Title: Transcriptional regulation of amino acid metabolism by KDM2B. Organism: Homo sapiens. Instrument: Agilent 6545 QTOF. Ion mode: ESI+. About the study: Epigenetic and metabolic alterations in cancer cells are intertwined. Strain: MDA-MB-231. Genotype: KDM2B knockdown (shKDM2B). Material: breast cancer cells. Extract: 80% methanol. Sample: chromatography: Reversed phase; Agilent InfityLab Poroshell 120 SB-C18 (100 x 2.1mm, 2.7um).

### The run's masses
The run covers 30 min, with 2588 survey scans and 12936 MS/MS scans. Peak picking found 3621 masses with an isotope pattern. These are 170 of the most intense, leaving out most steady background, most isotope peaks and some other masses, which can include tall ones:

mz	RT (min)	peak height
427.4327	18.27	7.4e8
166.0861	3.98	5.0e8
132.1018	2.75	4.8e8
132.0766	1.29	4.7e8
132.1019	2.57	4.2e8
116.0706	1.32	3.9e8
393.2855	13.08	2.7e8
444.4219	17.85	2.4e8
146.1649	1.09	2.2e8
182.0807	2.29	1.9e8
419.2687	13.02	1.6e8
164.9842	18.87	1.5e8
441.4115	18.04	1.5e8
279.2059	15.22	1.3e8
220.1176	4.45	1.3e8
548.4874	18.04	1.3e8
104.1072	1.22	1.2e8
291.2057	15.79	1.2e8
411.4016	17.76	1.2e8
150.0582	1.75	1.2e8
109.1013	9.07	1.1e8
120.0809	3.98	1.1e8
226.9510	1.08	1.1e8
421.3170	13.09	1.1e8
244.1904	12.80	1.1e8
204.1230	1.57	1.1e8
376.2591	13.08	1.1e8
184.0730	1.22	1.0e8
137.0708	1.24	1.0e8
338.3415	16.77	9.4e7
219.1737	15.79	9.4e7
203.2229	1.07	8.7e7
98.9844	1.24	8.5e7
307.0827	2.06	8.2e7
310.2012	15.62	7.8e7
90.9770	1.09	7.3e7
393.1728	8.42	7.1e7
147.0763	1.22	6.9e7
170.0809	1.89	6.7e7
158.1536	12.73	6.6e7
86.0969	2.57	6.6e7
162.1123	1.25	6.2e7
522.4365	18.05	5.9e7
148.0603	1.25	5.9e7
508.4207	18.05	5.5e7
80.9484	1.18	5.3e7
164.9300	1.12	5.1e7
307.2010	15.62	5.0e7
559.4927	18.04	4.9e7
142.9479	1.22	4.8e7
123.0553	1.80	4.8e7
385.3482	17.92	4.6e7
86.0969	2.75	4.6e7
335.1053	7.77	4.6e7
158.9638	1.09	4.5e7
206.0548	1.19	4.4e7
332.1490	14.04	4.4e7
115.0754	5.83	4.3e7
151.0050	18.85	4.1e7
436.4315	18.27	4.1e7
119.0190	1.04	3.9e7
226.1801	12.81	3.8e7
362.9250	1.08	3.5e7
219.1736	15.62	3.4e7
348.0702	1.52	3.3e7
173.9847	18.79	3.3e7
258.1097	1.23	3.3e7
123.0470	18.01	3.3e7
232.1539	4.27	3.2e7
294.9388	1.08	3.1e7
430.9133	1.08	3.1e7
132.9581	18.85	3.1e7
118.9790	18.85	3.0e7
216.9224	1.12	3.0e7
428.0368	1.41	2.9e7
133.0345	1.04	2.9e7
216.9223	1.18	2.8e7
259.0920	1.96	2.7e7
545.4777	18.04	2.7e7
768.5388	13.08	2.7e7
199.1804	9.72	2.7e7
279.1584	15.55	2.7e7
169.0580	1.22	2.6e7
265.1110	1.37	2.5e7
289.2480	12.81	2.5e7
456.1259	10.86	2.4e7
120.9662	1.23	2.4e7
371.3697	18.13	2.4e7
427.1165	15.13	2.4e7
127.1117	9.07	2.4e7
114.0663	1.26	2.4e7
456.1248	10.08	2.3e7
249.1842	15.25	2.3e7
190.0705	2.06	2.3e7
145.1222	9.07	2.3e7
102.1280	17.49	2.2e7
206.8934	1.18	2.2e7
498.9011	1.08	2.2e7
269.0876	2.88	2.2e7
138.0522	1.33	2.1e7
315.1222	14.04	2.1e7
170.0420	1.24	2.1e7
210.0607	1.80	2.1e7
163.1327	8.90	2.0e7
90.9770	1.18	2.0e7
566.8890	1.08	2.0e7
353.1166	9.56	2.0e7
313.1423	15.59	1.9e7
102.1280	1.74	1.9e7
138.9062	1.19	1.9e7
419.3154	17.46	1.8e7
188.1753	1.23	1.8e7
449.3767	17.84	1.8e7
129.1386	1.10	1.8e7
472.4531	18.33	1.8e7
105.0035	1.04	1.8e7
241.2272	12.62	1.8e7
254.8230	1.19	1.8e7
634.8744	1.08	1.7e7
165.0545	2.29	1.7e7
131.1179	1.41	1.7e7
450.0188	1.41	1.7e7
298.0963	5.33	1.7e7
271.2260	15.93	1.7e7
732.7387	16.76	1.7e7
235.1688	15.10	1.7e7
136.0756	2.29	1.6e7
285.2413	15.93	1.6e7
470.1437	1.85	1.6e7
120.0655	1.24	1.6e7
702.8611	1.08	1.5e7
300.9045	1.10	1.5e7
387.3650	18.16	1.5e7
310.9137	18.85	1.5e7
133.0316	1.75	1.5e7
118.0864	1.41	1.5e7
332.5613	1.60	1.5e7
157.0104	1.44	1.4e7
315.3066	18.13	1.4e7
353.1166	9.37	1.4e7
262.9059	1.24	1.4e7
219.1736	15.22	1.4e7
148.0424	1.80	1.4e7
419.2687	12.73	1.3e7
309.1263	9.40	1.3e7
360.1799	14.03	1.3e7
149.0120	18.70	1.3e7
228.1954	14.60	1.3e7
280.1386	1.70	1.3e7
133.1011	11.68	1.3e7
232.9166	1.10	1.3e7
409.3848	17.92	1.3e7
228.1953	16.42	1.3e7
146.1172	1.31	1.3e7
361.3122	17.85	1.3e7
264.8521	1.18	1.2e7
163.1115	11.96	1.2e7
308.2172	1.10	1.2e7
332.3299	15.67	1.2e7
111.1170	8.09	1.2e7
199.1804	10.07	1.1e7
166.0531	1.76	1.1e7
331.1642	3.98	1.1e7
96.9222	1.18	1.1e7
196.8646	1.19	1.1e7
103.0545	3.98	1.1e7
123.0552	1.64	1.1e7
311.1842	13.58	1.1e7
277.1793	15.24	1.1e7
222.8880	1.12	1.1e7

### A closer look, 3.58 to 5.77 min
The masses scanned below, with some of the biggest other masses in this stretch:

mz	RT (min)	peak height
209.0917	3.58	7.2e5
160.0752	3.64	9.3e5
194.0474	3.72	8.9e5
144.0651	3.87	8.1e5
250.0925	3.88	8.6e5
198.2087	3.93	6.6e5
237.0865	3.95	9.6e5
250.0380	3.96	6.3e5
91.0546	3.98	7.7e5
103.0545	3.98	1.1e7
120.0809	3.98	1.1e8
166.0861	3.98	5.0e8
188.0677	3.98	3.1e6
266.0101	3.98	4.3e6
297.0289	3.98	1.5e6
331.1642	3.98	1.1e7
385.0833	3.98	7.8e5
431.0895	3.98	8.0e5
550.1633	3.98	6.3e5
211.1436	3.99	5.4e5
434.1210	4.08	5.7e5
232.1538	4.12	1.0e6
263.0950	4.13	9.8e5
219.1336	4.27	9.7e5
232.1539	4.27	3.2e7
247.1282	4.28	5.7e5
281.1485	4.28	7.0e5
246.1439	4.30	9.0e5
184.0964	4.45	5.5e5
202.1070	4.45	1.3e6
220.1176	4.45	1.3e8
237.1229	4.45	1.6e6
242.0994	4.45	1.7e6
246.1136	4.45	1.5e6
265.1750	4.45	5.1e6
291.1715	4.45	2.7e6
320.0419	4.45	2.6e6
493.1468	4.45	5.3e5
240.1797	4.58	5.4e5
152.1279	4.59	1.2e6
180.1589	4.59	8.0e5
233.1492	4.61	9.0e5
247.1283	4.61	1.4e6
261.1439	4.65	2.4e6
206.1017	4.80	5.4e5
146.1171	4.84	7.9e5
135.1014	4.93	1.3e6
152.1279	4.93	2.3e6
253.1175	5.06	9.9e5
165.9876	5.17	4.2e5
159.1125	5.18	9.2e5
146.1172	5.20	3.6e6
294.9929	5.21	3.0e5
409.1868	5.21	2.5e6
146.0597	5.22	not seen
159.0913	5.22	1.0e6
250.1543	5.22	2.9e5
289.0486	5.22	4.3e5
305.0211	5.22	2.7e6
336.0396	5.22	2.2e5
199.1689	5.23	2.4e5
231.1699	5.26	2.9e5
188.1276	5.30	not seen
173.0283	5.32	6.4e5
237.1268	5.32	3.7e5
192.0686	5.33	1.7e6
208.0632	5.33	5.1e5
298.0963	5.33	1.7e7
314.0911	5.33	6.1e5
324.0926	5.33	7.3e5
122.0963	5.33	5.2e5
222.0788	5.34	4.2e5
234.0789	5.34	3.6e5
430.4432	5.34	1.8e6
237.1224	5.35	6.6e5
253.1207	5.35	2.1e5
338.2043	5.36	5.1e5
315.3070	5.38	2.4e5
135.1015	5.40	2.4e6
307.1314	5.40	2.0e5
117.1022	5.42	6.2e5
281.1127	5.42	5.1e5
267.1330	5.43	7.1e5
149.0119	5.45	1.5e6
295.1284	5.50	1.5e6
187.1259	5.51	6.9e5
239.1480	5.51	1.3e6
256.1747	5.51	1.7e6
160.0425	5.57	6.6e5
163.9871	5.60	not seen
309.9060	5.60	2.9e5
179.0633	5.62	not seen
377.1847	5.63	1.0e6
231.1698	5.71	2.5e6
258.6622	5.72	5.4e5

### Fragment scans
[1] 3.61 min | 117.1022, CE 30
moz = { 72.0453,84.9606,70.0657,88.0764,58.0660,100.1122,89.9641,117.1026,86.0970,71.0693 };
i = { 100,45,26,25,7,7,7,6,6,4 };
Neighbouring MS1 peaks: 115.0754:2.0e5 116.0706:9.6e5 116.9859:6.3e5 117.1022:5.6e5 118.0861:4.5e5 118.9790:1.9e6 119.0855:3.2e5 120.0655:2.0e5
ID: Likely formula C5H12N2O ([M+H]+, ion C5H13N2O+). The spectrum may be mixed.
Possible structures for C5H12N2O [M+H]+ (probability):
Tetramethylurea, CN(C)C(=O)N(C)C 33%
3-amino-N,N-dimethylpropanamide, CN(C)C(=O)CCN 3%
other 64%

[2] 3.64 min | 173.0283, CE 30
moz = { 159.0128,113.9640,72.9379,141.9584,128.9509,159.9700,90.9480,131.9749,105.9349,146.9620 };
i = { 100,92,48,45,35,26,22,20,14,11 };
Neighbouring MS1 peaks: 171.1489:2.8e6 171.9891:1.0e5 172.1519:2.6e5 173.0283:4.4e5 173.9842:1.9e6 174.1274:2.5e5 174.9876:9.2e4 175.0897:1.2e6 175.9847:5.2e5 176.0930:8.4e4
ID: Reads as inorganic or metal-containing ion.

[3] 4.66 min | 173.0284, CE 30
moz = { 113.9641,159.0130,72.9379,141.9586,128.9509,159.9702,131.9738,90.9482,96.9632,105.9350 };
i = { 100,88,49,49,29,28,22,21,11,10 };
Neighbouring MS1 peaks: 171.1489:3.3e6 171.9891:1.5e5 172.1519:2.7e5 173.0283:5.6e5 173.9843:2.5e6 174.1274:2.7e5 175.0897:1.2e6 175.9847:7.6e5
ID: Reads as inorganic or metal-containing ion.

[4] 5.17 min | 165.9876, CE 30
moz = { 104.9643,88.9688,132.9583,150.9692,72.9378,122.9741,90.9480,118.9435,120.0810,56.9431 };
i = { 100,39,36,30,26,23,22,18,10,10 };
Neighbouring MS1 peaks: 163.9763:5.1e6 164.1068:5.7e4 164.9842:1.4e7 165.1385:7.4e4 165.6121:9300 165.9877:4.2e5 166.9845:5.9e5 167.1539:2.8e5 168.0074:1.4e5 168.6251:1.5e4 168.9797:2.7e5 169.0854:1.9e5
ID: Reads as inorganic or metal-containing ion.

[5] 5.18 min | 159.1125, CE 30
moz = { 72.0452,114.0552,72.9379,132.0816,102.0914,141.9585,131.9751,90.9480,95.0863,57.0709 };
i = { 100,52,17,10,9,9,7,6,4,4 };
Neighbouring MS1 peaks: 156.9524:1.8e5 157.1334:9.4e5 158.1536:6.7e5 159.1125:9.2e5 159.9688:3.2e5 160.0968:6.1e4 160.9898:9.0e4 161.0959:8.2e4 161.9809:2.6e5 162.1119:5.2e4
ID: [M+H]+ of C7H14N2O2; a weak lead is N,N-dimethylmorpholine-4-carboxamide, CN(C)C(=O)N1CCOCC1 or something close to it.
Possible structures for C7H14N2O2 [M+H]+ (probability):
N,N-dimethylmorpholine-4-carboxamide, CN(C)C(=O)N1CCOCC1 39%
other 61%

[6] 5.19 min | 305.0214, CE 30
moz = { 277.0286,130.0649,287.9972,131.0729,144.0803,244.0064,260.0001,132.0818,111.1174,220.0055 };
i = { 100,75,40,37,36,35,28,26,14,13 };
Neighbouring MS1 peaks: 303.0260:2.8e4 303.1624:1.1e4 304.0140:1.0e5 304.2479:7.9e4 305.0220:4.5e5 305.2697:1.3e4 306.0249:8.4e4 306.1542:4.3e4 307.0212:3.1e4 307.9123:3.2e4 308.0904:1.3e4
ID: Reads as iron adduct ion (FeC12H13N2O4+).

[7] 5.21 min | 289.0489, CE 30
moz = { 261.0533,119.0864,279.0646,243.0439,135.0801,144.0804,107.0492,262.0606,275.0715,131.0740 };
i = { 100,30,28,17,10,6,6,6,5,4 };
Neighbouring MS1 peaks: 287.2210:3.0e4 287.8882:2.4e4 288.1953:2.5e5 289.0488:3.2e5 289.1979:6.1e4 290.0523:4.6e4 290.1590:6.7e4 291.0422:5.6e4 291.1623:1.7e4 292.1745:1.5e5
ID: Mass differences fit CH2O2 to 243.0439. Fragments with one fitting formula: 119.0864 C9H11+.

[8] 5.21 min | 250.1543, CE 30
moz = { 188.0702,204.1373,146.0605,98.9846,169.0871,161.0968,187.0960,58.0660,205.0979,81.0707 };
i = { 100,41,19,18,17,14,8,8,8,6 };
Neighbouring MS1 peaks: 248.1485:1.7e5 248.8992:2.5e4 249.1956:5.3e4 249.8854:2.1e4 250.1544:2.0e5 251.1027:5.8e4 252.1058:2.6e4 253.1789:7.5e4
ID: Likely formula C13H16N2O2 ([M+NH4]+, ion C13H20N3O2+). Much of the strong signal is not assigned to this ion.

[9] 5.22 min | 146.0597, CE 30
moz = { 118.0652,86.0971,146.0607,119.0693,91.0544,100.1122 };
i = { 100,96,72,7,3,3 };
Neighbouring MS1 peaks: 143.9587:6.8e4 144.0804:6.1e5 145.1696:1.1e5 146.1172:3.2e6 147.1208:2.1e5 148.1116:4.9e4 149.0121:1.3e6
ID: The ion is C9H8NO+. A better scan would help confirm this.

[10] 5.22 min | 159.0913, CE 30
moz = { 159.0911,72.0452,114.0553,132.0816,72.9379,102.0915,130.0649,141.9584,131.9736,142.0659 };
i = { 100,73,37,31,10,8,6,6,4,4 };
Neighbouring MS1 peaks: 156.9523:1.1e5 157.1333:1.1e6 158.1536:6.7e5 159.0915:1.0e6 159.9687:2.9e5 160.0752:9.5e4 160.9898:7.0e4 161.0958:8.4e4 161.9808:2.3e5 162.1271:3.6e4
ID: Best ion formula, uncertain: C10H11N2+.

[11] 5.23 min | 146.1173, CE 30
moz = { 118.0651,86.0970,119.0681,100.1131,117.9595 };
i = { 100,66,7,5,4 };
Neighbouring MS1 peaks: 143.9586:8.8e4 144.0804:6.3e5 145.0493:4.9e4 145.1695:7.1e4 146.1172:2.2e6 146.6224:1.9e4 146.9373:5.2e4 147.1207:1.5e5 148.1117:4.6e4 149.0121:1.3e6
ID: The ion is C7H16NO2+.

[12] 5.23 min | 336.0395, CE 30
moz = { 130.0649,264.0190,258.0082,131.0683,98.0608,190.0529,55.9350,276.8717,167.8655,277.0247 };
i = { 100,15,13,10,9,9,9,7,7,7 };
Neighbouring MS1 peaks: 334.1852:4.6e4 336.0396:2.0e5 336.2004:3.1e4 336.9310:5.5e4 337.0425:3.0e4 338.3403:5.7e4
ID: Fragments with one fitting formula: 130.0649 C9H8N+, 98.0608 C5H8NO+. Commonly read as 130.0649 (indole methylene), though other structures fit.

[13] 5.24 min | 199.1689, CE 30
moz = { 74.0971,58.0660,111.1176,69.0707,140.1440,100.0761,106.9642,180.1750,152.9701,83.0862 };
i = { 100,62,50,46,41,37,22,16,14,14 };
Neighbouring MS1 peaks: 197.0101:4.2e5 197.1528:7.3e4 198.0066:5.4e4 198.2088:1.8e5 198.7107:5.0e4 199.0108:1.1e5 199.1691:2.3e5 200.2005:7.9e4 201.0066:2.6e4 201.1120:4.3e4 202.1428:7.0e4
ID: The ion is C12H23O2+. A better scan would help confirm this. Much of the strong signal is not assigned to this ion.

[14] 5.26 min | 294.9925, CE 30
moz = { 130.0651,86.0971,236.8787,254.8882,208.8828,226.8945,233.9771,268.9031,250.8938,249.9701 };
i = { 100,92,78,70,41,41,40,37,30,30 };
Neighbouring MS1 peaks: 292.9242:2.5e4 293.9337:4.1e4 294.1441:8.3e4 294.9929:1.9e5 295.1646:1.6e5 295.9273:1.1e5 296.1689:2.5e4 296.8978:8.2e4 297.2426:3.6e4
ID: Reads as inorganic or metal-containing ion.

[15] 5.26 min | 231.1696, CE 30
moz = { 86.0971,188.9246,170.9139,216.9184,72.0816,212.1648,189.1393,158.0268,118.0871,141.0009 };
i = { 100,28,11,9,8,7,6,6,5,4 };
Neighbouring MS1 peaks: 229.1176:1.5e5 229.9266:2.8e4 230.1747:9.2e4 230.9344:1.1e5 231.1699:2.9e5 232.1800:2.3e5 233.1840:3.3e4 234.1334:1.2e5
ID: Likely formula C11H22N2O3 ([M+H]+, ion C11H23N2O3+). Likely class: Carboxylic acids and derivatives.
Possible structures for C11H22N2O3 [M+H]+ (probability):
CCCCNCC(=O)NC(C(=O)O)C(C)C 7%
Leucylvaline, CC(C)CC(N)C(=O)NC(C(=O)O)C(C)C 4%
other 89%

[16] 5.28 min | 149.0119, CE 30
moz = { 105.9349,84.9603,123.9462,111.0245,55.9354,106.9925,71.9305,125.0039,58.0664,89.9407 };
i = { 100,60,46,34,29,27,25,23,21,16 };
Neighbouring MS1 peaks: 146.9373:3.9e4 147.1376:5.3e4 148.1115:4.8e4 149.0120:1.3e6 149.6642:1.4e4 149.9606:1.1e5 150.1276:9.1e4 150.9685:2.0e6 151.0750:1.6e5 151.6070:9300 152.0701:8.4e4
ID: Reads as inorganic or metal-containing ion.

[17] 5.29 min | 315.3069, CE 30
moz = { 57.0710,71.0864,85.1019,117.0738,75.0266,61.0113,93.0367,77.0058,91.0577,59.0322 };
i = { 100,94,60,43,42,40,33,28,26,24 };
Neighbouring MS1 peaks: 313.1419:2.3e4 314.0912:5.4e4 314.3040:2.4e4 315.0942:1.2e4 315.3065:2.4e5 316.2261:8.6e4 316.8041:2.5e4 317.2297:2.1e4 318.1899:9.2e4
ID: Fragments with one fitting formula: 85.1019 C6H13+, 71.0864 C5H11+.

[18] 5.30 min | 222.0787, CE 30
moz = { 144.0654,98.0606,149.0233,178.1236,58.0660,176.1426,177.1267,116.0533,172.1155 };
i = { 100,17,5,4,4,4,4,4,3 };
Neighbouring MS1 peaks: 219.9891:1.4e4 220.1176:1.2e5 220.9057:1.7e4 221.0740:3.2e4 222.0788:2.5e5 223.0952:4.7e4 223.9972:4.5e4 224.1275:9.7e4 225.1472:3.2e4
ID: Best ion formula, uncertain: C8H16NO4S+. This spectrum alone may not be enough to confirm it.
Possible structures for C8H15NO4S [M+H]+ (probability):
2-acetamido-4-(2-hydroxyethylsulfanyl)butanoic acid, CC(=O)NC(CCSCCO)C(=O)O 20%
2-acetamido-4-ethylsulfinylbutanoic acid, CCS(=O)CCC(NC(C)=O)C(=O)O 10%
other 70%

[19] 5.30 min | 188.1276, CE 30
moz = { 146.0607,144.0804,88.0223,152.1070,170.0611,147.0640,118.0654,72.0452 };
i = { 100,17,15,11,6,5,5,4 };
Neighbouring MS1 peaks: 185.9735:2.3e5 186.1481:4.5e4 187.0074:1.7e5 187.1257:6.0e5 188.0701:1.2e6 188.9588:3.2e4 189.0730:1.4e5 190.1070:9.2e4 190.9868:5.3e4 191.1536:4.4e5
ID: Best ion formula, uncertain: C9H18NO3+. Much of the strong signal is not assigned to this ion.

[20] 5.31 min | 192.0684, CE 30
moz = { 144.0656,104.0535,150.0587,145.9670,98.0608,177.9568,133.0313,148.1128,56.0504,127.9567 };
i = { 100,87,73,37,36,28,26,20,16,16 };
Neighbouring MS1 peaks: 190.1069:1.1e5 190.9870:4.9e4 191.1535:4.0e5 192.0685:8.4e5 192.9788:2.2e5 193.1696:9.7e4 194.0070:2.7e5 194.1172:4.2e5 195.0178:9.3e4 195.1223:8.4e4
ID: Likely formula C7H13NO3S ([M+H]+, ion C7H14NO3S+).

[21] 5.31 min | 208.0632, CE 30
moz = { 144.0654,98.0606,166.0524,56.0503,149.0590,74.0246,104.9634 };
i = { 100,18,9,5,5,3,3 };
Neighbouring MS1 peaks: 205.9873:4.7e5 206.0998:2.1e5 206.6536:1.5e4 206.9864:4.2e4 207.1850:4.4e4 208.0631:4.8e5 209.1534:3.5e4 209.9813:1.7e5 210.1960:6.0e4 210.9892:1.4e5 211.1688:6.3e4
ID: [M+H]+ of C7H13NO4S; best candidate, uncertain: N-Acetylmethionine sulfoxide, CC(=O)NC(CCS(C)=O)C(=O)O. Likely class: Carboxylic acids and derivatives.
Possible structures for C7H13NO4S [M+H]+ (probability):
N-Acetylmethionine sulfoxide, CC(=O)NC(CCS(C)=O)C(=O)O 63%
other 37%

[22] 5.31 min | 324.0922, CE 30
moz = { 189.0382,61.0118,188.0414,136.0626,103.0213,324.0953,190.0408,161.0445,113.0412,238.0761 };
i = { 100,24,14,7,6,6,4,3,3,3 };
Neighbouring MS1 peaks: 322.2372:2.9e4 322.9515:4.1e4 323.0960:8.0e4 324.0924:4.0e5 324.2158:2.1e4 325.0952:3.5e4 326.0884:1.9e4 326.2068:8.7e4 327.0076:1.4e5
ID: Ranked ion formulas (unconfirmed): C14H19N3O2PS+ 0.09.

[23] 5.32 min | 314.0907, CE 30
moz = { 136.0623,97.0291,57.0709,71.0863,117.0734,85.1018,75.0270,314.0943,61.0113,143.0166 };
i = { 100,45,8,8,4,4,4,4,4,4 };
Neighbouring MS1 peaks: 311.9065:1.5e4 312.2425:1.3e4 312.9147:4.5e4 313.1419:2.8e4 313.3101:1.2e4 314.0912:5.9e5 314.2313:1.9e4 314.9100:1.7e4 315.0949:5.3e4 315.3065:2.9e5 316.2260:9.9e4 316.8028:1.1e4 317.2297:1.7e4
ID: Likely formula C11H15N5O4S ([M+H]+, ion C11H16N5O4S+).

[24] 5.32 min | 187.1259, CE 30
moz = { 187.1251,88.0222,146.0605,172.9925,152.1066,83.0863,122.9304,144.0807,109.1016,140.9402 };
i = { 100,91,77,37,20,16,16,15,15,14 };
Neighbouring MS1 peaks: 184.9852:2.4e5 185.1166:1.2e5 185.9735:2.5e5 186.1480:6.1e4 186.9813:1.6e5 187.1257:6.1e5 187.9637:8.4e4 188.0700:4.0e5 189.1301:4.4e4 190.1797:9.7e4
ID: Fragments with one fitting formula: 109.1016 C8H13+, 83.0863 C6H11+.

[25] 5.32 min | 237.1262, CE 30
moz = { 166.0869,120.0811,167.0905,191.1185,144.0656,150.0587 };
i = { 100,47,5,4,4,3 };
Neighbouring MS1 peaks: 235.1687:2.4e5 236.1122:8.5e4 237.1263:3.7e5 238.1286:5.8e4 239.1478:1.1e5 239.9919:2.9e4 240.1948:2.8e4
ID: Ranked ion formulas (unconfirmed): C9H21N2O3S+ 0.21.

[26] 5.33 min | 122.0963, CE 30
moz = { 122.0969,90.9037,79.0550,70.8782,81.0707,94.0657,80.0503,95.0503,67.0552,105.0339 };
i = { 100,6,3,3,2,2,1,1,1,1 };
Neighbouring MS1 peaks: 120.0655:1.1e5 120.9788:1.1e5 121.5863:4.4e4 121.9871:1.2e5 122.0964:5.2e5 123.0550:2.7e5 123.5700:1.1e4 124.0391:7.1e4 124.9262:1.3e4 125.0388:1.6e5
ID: The ion is C8H12N+.

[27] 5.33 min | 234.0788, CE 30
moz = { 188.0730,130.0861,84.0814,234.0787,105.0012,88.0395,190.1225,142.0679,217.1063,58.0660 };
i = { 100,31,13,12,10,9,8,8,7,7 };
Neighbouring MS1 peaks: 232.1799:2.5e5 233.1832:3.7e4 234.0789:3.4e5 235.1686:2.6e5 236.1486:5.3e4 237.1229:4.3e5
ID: Likely formula C9H15NO4S ([M+H]+, ion C9H16NO4S+).

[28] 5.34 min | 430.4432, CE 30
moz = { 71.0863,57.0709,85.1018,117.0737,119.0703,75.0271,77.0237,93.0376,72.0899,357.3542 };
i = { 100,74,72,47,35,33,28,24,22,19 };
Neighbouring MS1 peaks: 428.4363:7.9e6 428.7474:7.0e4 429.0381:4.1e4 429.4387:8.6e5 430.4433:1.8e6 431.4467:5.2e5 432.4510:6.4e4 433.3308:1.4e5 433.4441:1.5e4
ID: Fragments with one fitting formula: 119.0703 C5H11O3+, 85.1018 C6H13+, 77.0237 C2H5O3+, 71.0863 C5H11+.

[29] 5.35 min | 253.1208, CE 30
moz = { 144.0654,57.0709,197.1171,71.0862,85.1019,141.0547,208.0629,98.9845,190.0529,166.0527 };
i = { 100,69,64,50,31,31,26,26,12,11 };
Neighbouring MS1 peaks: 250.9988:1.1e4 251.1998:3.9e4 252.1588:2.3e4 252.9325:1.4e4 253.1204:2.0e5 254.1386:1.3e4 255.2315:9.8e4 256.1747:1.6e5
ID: Fragments with one fitting formula: 85.1019 C6H13+, 71.0862 C5H11+.

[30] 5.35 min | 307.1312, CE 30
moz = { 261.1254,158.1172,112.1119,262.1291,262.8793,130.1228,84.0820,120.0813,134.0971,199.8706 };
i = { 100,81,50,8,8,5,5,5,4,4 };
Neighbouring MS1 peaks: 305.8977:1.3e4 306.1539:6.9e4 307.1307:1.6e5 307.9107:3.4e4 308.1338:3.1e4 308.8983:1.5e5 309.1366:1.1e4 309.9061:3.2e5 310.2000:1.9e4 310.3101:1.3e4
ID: Likely formula C12H22N2O5S ([M+H]+, ion C12H23N2O5S+). Likely class: Carboxylic acids and derivatives.
Possible structures for C12H22N2O5S [M+H]+ (probability):
CCC(C)C(NC(C)C(=O)NC(CS)C(=O)O)C(=O)O (in silico) 15%
other 85%

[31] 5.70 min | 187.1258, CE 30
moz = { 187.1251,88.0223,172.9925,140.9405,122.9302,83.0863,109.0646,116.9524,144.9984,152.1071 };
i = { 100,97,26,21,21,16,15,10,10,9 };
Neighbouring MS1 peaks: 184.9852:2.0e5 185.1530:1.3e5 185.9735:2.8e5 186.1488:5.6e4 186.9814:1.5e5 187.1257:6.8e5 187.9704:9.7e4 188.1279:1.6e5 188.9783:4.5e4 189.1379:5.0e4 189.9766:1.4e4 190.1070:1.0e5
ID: Fragments with one fitting formula: 83.0863 C6H11+.

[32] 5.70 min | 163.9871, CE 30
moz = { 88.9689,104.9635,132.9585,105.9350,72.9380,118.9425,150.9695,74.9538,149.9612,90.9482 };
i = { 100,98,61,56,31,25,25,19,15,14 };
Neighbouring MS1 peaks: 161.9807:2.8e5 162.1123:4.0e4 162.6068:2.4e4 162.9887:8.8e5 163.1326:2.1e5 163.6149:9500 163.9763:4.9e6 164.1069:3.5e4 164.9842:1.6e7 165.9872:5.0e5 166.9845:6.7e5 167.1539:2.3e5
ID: Reads as inorganic or metal-containing ion.

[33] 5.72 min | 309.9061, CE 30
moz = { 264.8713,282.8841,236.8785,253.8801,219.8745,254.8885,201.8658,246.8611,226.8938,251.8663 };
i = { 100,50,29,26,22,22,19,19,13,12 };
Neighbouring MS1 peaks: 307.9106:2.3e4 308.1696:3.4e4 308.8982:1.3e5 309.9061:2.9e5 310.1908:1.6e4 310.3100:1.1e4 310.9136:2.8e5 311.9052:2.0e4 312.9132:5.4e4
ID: Reads as inorganic or metal-containing ion.

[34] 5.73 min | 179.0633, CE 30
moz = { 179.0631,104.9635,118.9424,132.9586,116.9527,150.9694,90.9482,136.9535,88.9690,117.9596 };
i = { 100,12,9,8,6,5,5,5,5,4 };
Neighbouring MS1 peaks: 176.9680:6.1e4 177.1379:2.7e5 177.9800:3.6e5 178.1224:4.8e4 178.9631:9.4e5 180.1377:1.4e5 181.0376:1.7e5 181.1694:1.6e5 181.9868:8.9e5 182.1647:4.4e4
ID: The ion is C9H11N2S+. A better scan would help confirm this.

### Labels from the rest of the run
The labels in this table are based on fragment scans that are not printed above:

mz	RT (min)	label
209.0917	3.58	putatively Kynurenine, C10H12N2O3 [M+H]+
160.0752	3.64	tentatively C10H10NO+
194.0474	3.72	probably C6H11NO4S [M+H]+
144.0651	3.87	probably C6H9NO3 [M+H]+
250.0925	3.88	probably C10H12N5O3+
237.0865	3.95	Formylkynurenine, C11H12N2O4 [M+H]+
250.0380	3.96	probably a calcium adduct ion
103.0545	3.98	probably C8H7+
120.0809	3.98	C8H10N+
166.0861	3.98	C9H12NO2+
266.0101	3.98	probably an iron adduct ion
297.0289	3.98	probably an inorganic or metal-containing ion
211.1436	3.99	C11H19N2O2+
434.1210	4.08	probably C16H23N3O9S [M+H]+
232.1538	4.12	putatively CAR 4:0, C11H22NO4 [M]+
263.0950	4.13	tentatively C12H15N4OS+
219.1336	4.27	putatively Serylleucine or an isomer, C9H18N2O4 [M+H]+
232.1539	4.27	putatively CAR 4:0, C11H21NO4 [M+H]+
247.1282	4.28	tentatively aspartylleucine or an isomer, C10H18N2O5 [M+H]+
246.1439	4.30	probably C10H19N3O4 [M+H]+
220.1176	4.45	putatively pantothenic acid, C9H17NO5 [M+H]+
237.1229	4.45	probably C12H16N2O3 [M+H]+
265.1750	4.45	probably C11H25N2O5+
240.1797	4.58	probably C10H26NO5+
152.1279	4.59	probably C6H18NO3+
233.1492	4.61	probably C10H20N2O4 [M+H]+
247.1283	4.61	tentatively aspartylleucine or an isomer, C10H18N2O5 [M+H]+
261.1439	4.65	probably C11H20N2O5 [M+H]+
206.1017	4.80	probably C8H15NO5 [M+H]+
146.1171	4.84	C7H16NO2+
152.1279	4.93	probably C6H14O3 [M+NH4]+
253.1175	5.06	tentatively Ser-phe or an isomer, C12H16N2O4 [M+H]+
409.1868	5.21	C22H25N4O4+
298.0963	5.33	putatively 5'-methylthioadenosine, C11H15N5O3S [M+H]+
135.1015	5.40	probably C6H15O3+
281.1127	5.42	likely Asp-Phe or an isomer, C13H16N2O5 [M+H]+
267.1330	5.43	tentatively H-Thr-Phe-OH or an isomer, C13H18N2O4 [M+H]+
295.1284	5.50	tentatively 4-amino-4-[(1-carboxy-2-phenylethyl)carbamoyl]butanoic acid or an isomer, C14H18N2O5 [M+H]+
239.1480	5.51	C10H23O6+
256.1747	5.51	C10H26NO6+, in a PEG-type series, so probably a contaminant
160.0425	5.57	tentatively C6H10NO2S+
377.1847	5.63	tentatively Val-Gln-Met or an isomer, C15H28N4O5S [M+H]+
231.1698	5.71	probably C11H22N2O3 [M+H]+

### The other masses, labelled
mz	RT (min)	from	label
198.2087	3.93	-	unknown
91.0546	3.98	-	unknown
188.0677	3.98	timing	probably [M+Na]+ of the molecule that gives 166.0861 (C9H11NO2)
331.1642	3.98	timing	probably [2M+H]+ of the molecule that gives 166.0861 (C9H11NO2)
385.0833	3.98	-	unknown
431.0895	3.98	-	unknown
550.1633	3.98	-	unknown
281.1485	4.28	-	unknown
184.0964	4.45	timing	probably [M+H-2H2O]+ of the molecule that gives 220.1176 (putatively pantothenic acid)
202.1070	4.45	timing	probably [M+H-H2O]+ of the molecule that gives 220.1176 (putatively pantothenic acid)
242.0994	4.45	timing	probably [M+Na]+ of the molecule that gives 220.1176 (putatively pantothenic acid)
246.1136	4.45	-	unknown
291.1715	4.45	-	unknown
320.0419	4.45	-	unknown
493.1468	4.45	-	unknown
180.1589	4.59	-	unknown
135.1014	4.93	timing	probably [M+H]+ of the molecule that gives 152.1279 (C6H14O3)
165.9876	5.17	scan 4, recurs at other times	probably an inorganic or metal-containing ion (perhaps background, or a peak's tail)
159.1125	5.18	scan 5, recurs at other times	tentatively N,N-dimethylmorpholine-4-carboxamide or an isomer, C7H14N2O2 [M+H]+ (perhaps background, or a peak's tail)
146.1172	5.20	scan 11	probably C7H16NO2+
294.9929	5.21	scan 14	probably an inorganic or metal-containing ion
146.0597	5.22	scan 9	probably C9H8NO+ (not in the survey scan, so doubtful)
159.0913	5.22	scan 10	tentatively C10H11N2+
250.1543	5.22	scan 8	probably C13H16N2O2 [M+NH4]+ (the spectrum may be mixed)
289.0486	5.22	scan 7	unknown
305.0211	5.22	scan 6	probably an iron adduct ion
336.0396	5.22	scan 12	unknown
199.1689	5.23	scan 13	probably C12H23O2+ (the spectrum may be mixed)
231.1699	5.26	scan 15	probably C11H22N2O3 [M+H]+
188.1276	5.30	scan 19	tentatively C9H18NO3+ (the spectrum may be mixed) (not in the survey scan, so doubtful)
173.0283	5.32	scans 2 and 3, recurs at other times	probably an inorganic or metal-containing ion (perhaps background, or a peak's tail)
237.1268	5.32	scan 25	unknown
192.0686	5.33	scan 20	probably C7H13NO3S [M+H]+
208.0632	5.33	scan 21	tentatively N-Acetylmethionine sulfoxide, C7H13NO4S [M+H]+
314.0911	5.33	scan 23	probably C11H15N5O4S [M+H]+
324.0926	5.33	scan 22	unknown
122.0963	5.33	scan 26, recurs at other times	probably C8H12N+ (perhaps background, or a peak's tail)
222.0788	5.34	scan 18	tentatively C8H16NO4S+
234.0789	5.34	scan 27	probably C9H15NO4S [M+H]+
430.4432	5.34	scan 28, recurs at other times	unknown (perhaps background, or a peak's tail)
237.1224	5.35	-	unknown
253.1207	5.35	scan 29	unknown
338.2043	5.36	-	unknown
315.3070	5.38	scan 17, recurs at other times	unknown (perhaps background, or a peak's tail)
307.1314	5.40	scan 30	probably C12H22N2O5S [M+H]+
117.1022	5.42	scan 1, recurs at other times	probably C5H12N2O [M+H]+ (the spectrum may be mixed) (perhaps background, or a peak's tail)
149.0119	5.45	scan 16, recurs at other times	probably an inorganic or metal-containing ion (perhaps background, or a peak's tail)
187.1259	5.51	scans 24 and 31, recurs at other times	unknown (perhaps background, or a peak's tail)
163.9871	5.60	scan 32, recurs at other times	probably an inorganic or metal-containing ion (not in the survey scan, so doubtful) (perhaps background, or a peak's tail)
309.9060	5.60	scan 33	probably an inorganic or metal-containing ion
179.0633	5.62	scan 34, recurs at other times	probably C9H11N2S+ (not in the survey scan, so doubtful) (perhaps background, or a peak's tail)
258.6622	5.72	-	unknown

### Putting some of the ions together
- At 3.98 min, 3 masses probably come from one molecule, C9H11NO2: 166.0861 [M+H]+, 188.0677 [M+Na]+ and 331.1642 [2M+H]+.
- At 4.45 min, 4 masses probably come from one molecule, putatively pantothenic acid (C9H17NO5): 220.1176 [M+H]+, 242.0994 [M+Na]+, 202.1070 [M+H-H2O]+ and 184.0964 [M+H-2H2O]+.
- At 4.93 min, 2 masses probably come from one molecule, C6H14O3: 152.1279 [M+NH4]+ and 135.1014 [M+H]+.